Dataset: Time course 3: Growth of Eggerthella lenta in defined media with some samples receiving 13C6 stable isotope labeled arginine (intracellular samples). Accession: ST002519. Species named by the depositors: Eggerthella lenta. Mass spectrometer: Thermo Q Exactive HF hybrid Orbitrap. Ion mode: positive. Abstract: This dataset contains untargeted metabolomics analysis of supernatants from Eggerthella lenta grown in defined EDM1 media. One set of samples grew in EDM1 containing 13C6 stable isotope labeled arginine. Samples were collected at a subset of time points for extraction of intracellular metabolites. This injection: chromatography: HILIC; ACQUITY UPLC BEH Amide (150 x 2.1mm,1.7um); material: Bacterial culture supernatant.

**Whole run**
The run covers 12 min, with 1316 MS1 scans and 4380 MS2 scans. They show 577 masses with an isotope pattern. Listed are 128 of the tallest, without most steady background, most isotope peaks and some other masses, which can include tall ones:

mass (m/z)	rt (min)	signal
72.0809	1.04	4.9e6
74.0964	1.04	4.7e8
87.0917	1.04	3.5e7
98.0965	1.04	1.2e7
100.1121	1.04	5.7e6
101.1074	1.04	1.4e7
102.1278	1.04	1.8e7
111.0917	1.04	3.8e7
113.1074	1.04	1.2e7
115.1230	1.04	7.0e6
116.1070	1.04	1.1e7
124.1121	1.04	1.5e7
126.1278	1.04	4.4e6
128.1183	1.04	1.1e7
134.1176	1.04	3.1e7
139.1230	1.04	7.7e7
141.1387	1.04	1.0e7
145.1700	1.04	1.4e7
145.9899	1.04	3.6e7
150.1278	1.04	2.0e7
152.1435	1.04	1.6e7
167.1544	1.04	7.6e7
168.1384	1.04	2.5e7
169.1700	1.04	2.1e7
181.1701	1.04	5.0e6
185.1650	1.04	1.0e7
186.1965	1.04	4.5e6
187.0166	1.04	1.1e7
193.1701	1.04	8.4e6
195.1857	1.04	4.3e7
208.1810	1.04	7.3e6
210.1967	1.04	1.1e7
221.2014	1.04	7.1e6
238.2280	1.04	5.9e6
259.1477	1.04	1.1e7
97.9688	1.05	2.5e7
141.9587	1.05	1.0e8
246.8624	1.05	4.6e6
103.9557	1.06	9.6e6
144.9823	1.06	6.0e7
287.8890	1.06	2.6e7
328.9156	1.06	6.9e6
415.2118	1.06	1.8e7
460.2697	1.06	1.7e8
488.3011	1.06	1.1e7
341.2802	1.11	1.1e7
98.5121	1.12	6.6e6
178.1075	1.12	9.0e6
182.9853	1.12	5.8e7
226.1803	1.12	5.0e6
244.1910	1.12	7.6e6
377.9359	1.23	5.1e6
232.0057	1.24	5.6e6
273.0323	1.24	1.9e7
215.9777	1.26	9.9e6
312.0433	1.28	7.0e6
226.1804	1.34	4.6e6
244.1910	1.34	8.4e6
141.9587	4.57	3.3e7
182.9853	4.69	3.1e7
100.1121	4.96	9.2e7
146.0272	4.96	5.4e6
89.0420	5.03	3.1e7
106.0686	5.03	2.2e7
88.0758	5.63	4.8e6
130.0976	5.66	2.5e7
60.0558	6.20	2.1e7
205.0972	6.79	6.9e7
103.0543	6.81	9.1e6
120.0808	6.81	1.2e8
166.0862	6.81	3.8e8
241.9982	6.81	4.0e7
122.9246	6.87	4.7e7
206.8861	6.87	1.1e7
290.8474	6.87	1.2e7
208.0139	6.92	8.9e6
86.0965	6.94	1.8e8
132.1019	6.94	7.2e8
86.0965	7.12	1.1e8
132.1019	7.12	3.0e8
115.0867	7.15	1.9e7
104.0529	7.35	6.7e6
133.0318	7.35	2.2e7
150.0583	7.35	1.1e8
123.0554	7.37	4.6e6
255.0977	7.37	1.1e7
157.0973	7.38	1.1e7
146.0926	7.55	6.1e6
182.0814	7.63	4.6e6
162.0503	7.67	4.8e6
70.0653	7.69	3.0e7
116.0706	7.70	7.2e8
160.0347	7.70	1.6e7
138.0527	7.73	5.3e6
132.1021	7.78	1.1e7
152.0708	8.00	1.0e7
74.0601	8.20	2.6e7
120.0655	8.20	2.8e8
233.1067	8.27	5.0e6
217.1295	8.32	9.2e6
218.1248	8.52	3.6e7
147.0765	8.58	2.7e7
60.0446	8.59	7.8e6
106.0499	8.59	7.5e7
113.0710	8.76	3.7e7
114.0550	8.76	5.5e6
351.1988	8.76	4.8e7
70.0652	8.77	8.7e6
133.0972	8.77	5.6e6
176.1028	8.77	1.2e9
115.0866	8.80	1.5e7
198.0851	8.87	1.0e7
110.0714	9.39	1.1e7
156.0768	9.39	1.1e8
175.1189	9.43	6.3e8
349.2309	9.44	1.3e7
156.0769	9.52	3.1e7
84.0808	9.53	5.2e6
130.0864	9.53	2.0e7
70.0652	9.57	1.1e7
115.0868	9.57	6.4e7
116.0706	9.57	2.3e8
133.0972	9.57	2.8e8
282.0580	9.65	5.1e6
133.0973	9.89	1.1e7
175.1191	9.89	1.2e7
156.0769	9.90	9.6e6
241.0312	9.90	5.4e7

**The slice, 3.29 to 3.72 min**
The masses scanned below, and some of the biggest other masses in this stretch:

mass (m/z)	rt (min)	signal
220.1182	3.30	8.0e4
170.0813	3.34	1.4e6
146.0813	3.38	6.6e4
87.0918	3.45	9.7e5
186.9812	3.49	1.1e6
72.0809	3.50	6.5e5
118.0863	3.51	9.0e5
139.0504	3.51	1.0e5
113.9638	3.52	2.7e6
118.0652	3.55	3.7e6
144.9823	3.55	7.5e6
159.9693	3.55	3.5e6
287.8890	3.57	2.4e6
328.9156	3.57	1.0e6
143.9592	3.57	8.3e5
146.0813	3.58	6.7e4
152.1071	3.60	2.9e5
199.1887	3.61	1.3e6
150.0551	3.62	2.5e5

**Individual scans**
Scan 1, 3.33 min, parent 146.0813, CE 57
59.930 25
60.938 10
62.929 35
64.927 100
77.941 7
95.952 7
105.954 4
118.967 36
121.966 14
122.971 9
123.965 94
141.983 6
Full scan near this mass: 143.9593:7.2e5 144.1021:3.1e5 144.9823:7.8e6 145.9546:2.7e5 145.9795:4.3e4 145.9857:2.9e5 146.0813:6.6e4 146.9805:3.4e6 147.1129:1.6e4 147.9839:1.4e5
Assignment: Reads as inorganic or metal-containing ion. A better scan would help confirm this. (p = 0.78) The spectrum may be mixed.

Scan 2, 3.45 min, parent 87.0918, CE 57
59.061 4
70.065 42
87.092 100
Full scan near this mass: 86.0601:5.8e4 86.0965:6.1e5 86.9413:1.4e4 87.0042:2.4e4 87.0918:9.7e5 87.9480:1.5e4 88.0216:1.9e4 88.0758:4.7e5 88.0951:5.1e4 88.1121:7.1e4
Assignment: [M+H]+ of C4H10N2; best candidate, uncertain: Piperazine, C1CNCCN1. (p = 0.69).
Ranked candidates for C4H10N2 [M+H]+:
  0.69 Piperazine, C1CNCCN1
  0.04 pyrrolidin-3-amine, NC1CCNC1
  0.27 none of these
Assigned peaks:
  87.092: C4H11N2+ precursor
  70.065: C4H8N+ (loss of NH3)
  59.061: C2H7N2+ (loss of C2H4)

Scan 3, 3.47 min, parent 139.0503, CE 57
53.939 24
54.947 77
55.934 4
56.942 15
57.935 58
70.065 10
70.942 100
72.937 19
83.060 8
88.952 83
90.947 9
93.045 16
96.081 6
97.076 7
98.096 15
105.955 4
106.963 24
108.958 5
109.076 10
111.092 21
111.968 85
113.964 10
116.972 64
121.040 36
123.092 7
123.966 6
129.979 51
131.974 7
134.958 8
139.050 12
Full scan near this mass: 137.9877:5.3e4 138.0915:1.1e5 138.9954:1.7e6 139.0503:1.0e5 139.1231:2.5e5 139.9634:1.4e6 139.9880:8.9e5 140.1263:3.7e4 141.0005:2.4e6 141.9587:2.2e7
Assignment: Ion C6H7N2O2+, likely [M+H]+ of C6H6N2O2; structure open. Some main peaks are unassigned, so the spectrum may be mixed. The spectrum may be mixed.

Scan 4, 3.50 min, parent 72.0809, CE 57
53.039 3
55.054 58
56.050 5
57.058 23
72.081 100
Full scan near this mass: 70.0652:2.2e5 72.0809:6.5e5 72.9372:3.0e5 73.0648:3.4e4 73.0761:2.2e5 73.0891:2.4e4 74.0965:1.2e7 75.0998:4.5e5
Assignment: Ion C4H10N+, likely [M+H]+ of C4H9N; structure open. (p = 0.92).
Ranked candidates:
  0.25 Pyrrolidine, C1CCNC1 as [M+H]+
  0.05 1-amino-2-methylpropan-2-ol, CC(C)(O)CN as [M+H-H2O]+
  0.70 none of these
Assigned peaks:
  72.081: C4H10N+ precursor
  56.050: C3H6N+ (loss of CH4)
  55.054: C4H7+ (loss of NH3)

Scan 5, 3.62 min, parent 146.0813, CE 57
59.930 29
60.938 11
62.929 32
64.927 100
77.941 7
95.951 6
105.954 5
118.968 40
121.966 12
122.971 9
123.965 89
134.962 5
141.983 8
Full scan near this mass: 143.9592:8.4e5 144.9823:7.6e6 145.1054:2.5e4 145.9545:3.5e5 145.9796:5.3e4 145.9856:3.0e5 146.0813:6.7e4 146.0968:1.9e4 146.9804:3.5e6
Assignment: Reads as inorganic or metal-containing ion. (p = 0.80) The spectrum may be mixed.

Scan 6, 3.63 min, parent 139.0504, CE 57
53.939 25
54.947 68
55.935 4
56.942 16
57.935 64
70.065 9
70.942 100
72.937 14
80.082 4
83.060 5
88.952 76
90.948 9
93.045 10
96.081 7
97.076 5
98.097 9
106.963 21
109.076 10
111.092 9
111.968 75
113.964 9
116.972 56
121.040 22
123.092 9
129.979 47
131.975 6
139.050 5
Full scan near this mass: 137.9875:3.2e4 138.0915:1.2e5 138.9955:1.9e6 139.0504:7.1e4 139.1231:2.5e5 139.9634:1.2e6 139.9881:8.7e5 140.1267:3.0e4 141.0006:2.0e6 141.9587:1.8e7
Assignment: Ion C6H7N2O2+, likely [M+H]+ of C6H6N2O2; structure open. Some main peaks are unassigned, so the spectrum may be mixed. The spectrum may be mixed.

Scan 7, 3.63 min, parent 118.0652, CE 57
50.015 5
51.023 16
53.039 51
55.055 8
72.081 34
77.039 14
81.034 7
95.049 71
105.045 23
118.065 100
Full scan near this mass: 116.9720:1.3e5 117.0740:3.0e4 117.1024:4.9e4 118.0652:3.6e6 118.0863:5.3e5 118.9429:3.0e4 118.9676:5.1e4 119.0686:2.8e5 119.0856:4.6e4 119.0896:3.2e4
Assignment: The ion is C8H8N+.

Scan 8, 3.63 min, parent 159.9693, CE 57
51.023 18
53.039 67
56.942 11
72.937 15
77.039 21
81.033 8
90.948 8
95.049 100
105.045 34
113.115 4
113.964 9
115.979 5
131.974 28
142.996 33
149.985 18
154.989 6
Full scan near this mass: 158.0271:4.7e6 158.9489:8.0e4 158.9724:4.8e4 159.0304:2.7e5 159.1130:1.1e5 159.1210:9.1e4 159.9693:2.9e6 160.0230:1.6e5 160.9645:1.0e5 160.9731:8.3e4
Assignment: Precursor loses CO to 131.974.

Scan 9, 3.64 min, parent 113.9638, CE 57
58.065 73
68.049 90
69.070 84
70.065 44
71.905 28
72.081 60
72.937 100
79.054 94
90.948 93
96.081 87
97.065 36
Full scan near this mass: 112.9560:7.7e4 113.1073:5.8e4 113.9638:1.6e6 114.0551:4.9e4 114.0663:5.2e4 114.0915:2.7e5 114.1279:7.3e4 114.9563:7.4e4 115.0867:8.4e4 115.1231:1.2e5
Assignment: Likely iron adduct ion: FeC2H4NO+. (p = 0.97)

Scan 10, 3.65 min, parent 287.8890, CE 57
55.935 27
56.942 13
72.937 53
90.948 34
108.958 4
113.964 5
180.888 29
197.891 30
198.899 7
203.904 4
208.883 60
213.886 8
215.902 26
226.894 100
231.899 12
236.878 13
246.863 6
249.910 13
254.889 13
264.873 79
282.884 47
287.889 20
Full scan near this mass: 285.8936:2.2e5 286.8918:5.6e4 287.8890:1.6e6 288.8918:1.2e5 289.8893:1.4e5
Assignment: Reads as inorganic or metal-containing ion. (p = 0.80)

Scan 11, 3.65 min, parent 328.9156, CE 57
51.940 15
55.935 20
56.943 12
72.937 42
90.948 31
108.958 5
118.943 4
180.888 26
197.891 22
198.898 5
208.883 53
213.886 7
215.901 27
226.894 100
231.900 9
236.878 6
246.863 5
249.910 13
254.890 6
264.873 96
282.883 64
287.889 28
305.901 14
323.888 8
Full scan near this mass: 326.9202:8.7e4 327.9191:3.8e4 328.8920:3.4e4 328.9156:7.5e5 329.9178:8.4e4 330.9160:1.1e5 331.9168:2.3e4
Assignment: Reads as inorganic or metal-containing ion. (p = 0.80)

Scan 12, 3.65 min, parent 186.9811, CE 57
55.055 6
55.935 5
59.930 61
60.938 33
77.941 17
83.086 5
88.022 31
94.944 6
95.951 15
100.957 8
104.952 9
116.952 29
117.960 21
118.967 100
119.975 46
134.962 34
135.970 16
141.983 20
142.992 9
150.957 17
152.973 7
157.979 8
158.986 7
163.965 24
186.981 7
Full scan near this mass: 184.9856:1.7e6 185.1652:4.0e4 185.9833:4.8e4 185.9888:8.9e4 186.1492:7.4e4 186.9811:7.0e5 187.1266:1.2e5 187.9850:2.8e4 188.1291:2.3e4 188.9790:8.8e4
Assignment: Reads as inorganic or metal-containing ion. (p = 0.80)

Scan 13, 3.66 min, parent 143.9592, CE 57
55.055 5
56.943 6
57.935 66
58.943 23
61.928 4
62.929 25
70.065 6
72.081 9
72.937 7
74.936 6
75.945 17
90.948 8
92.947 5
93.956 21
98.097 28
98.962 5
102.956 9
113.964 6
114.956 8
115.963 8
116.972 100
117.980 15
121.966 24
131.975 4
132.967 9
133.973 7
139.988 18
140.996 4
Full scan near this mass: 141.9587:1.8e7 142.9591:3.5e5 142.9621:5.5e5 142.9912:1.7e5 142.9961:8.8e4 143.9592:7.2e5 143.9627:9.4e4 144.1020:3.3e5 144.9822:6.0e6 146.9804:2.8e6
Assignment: Reads as inorganic or metal-containing ion. (p = 0.80)

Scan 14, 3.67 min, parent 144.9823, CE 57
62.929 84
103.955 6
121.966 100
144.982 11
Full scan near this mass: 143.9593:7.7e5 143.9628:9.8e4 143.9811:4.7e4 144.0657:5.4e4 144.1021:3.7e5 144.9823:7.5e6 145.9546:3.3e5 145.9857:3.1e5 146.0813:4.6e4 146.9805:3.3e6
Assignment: Reads as inorganic or metal-containing ion. (p = 0.80)

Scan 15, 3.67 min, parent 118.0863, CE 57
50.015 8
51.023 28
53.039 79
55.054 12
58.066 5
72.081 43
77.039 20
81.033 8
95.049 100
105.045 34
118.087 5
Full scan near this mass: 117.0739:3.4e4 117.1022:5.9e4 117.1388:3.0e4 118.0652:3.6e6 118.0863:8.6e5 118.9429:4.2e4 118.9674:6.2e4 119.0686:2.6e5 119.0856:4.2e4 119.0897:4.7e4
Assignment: The ion is C5H12NO2+. (p = 1.00) The spectrum may be mixed.
Assigned peaks:
  118.087: C5H12NO2+ precursor
  72.081: C4H10N+ (loss of CH2O2)
  58.066: C3H8N+ (loss of C2H4O2)
  55.054: C4H7+ (loss of CH5NO2)
  53.039: C4H5+
  51.023: C4H3+

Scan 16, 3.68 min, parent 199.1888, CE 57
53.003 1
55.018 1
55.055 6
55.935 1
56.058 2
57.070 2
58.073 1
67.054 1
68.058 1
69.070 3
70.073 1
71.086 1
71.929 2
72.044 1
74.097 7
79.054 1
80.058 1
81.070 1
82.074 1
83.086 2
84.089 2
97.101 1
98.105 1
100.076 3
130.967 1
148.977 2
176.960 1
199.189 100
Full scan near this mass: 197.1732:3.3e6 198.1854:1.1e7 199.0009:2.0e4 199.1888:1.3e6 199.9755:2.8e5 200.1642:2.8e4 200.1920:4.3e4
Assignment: By mass alone: 74.097 C4H12N+.

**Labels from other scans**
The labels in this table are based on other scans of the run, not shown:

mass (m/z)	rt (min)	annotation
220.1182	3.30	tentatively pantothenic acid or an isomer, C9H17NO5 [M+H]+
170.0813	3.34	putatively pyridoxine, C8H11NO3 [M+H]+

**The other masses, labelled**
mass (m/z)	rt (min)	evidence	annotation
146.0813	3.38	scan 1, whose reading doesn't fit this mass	unassigned
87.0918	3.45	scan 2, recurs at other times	tentatively Piperazine, C4H10N2 [M+H]+ (perhaps background, or a peak's tail)
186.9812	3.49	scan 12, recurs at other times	probably an inorganic or metal-containing ion (perhaps background, or a peak's tail)
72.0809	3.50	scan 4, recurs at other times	probably C4H9N [M+H]+ (perhaps background, or a peak's tail)
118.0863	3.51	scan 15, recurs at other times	C5H12NO2+ (the spectrum may be mixed) (perhaps background, or a peak's tail)
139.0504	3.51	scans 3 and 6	probably C6H6N2O2 [M+H]+ (the spectrum may be mixed)
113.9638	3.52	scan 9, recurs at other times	probably an iron adduct ion (perhaps background, or a peak's tail)
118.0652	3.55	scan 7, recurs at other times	probably C8H8N+ (perhaps background, or a peak's tail)
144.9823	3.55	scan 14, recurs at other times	probably an inorganic or metal-containing ion (perhaps background, or a peak's tail)
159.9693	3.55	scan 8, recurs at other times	unassigned (perhaps background, or a peak's tail)
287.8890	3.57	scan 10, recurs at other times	probably an inorganic or metal-containing ion (perhaps background, or a peak's tail)
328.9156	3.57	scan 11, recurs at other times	probably an inorganic or metal-containing ion (perhaps background, or a peak's tail)
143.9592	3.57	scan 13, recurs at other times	probably an inorganic or metal-containing ion (perhaps background, or a peak's tail)
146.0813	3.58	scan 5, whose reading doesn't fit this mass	unassigned
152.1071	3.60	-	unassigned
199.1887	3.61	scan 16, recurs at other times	unassigned (perhaps background, or a peak's tail)
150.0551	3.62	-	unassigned